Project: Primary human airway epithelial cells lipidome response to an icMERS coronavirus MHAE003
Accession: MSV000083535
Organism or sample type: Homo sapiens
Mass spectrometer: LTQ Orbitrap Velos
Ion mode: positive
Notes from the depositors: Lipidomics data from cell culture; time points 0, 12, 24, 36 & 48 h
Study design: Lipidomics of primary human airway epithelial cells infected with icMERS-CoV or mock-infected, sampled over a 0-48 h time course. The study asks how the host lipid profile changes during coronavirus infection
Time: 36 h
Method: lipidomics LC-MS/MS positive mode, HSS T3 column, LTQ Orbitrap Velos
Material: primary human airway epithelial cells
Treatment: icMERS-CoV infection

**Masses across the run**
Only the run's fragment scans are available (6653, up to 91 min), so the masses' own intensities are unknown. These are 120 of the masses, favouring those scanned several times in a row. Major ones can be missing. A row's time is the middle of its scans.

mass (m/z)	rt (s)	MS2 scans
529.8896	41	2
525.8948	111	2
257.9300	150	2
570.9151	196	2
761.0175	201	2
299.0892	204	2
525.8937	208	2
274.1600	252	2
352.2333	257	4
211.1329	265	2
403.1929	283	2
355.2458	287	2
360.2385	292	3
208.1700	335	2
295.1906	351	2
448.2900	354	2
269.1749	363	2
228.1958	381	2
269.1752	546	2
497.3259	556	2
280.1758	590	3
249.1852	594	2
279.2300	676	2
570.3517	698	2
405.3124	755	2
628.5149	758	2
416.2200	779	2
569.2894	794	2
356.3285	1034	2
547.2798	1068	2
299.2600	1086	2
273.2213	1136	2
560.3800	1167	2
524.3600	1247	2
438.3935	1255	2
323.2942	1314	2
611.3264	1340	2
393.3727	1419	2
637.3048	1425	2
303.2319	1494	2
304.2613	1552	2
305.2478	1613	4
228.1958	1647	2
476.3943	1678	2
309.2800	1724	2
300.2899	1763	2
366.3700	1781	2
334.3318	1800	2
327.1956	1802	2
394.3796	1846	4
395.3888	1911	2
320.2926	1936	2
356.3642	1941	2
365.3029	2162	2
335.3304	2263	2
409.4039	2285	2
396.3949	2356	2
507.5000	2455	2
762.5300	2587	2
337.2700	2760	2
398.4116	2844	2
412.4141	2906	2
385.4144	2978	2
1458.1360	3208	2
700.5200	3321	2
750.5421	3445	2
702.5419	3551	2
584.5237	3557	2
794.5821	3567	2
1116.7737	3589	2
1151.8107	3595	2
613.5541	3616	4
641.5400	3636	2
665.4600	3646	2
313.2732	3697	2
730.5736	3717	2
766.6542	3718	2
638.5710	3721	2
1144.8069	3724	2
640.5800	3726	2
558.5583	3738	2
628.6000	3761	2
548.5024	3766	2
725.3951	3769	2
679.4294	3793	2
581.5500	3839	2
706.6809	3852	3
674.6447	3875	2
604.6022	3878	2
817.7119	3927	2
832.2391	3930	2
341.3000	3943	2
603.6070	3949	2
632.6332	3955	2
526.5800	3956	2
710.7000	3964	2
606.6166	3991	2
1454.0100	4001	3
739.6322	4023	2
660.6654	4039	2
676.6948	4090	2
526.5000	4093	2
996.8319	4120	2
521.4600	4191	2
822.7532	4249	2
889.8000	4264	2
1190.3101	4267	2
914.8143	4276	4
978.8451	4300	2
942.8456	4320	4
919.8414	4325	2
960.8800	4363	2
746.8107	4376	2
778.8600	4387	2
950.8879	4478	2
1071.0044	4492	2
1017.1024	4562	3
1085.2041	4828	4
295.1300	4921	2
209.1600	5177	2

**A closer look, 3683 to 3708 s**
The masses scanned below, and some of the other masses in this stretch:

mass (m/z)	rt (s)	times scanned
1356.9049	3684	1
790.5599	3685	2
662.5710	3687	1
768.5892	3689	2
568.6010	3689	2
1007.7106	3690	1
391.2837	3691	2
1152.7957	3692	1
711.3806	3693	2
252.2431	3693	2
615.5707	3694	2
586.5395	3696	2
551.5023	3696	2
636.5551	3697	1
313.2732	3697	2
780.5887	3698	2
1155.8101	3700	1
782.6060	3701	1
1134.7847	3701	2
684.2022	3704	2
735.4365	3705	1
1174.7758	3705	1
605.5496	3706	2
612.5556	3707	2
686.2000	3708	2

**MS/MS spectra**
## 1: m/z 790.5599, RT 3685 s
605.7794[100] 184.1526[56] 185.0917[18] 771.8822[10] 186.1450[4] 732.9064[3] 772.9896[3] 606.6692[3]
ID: Ion formula C42H81NO10P+; adduct and structure open. This scan alone may not settle the call. Much of the strong signal is not assigned to this ion.

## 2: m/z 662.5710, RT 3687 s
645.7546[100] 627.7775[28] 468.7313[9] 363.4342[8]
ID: Ion formula C41H76NO5+; adduct and structure open. This scan alone may not settle the call. Much of the strong signal is not assigned to this ion.

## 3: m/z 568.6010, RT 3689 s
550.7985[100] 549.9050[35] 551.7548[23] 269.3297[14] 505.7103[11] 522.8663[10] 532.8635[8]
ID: Best ion formula, uncertain: C37H78NO2+. This scan alone may not settle the call.

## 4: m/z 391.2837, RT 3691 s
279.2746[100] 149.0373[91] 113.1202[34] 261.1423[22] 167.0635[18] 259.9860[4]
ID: Best ion formula, uncertain: C24H39O4+. This scan alone may not settle the call.

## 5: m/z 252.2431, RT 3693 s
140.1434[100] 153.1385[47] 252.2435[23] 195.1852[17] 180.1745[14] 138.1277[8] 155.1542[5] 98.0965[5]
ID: Ion C15H30N3+, likely [M+H]+ of C15H29N3; structure open.
Peak formulas, by exact mass:
252.2435 = precursor
195.1852 = C12H23N2+ loss of C3H7N
180.1745 = C12H22N+ loss of C3H8N2
155.1542 = C9H19N2+ loss of C6H11N
153.1385 = C9H17N2+ loss of C6H13N
140.1434 = C9H18N+
138.1277 = C9H16N+
98.0965 = C6H12N+

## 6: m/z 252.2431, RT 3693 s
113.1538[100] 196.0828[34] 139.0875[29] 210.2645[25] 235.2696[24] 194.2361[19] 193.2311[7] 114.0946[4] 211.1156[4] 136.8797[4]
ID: Ion formula C15H30N3+; adduct and structure open. This scan alone may not settle the call. Much of the strong signal is not assigned to this ion.

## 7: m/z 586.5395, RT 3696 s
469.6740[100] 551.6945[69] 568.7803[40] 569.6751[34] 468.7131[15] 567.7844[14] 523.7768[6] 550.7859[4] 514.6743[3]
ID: Best ion formula, uncertain: C35H72NO5+. This scan alone may not settle the call. Much of the strong signal is not assigned to this ion.

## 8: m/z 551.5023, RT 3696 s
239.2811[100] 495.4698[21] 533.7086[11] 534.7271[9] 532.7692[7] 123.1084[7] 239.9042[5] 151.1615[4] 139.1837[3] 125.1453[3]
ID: Best ion formula, uncertain: C35H67O4+. This scan alone may not settle the call.

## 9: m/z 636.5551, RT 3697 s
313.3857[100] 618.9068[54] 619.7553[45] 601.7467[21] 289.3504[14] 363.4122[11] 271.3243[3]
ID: Best ion formula, uncertain: C39H74NO5+. This scan alone may not settle the call.

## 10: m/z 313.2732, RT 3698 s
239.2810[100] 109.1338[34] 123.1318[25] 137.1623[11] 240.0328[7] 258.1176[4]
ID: Best ion formula, uncertain: C19H37O3+. This scan alone may not settle the call. Much of the strong signal is not assigned to this ion.

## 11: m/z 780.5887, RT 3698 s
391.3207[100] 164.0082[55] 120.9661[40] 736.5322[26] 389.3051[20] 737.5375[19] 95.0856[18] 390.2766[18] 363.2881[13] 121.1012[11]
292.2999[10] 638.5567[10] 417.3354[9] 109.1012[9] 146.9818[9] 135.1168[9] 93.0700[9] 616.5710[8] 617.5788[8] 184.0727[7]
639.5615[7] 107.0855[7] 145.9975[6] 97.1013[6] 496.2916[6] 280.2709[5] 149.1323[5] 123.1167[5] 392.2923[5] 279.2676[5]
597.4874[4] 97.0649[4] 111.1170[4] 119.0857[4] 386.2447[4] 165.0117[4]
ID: Ion formula C45H83NO7P+; adduct and structure open. Class: Glycerophospholipids.
Peak formulas, by exact mass:
737.5375 = C42H76NO7P+•
736.5322 = C42H75NO7P+ loss of C3H8
417.3354 = C27H45O3+
391.3207 = C25H43O3+
389.3051 = C25H41O3+
363.2881 = C23H39O3+
292.2999 = C20H38N+
279.2676 = C19H35O+
184.0727 = C5H15NO4P+
149.1323 = C11H17+
135.1168 = C10H15+
123.1167 = C9H15+
121.1012 = C9H13+
119.0857 = C9H11+
111.1170 = C8H15+
109.1012 = C8H13+
107.0855 = C8H11+
97.1013 = C7H13+
97.0649 = C6H9O+
95.0856 = C7H11+
93.0700 = C7H9+

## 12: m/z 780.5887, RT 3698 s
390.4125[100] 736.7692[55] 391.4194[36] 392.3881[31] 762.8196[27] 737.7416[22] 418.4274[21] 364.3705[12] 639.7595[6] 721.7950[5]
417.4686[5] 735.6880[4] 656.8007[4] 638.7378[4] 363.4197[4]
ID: A weak lead: PE 40:3, C45H84NO8P, [M+H-H2O]+.
Peak formulas, by exact mass:
392.3881 = C26H50NO+
390.4125 = C27H52N+

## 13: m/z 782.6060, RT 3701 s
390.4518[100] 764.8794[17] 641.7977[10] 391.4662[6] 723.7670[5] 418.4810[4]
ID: Best ion formula, uncertain: C45H85NO7P+. This scan alone may not settle the call. Much of the strong signal is not assigned to this ion.

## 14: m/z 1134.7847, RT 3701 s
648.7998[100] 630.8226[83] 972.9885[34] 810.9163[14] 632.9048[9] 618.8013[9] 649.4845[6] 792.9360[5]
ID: Ion formula C60H112NO18+; adduct and structure open. This scan alone may not settle the call.

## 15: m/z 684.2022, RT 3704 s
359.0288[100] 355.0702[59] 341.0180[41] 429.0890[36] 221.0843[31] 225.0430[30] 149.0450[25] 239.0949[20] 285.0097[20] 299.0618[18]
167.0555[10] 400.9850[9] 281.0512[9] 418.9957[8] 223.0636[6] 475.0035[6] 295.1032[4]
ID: Reads as siloxane background ion.

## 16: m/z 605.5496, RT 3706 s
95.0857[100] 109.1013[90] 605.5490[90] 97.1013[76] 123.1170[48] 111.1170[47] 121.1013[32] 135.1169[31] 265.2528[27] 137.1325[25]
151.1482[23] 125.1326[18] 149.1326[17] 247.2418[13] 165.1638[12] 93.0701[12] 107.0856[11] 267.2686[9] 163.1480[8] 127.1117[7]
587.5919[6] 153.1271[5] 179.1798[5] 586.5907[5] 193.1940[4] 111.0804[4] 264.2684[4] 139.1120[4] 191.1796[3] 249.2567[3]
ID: Ion C39H73O4+, likely [M+H-H2O]+ of C39H74O5; structure open. Class: Glycerolipids.
Peak formulas, by exact mass:
605.5490 = precursor
267.2686 = C18H35O+
265.2528 = C18H33O+
247.2418 = C18H31+
193.1940 = C14H25+
179.1798 = C13H23+
165.1638 = C12H21+
163.1480 = C12H19+
153.1271 = C10H17O+
151.1482 = C11H19+
149.1326 = C11H17+
137.1325 = C10H17+
135.1169 = C10H15+
127.1117 = C8H15O+
125.1326 = C9H17+
123.1170 = C9H15+
121.1013 = C9H13+
111.1170 = C8H15+
109.1013 = C8H13+
107.0856 = C8H11+
97.1013 = C7H13+
95.0857 = C7H11+
93.0701 = C7H9+

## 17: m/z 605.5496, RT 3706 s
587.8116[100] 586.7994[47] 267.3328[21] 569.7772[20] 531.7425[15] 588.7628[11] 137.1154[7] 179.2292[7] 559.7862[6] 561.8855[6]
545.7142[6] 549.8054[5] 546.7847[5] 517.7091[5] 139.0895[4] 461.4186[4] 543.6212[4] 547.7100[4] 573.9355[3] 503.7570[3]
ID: Ion formula C39H73O4+; adduct and structure open. This scan alone may not settle the call.

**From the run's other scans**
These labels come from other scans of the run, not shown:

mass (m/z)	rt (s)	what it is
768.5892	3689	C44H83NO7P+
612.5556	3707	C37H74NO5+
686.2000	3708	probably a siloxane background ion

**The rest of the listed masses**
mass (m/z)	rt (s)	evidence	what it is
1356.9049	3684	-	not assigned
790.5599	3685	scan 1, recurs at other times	probably C42H81NO10P+ (the spectrum may be mixed) (perhaps background, or a peak's tail)
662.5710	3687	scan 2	probably C41H76NO5+ (the spectrum may be mixed)
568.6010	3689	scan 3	tentatively C37H78NO2+
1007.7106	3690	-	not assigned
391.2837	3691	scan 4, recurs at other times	tentatively C24H39O4+ (perhaps background, or a peak's tail)
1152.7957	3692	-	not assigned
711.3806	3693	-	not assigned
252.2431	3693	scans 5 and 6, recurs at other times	probably C15H29N3 [M+H]+ (perhaps background, or a peak's tail)
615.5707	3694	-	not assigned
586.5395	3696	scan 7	tentatively C35H72NO5+ (the spectrum may be mixed)
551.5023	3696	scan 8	tentatively C35H67O4+
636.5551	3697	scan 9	tentatively C39H74NO5+
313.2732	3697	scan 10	tentatively C19H37O3+ (the spectrum may be mixed)
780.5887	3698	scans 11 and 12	tentatively PE 40:3, C45H84NO8P [M+H-H2O]+
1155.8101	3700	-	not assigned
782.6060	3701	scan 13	tentatively C45H85NO7P+ (the spectrum may be mixed)
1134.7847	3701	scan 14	probably C60H112NO18+
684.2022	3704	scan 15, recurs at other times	probably a siloxane background ion (perhaps background, or a peak's tail)
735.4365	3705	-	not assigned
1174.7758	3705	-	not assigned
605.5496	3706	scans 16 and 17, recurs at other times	probably C39H74O5 [M+H-H2O]+ (perhaps background, or a peak's tail)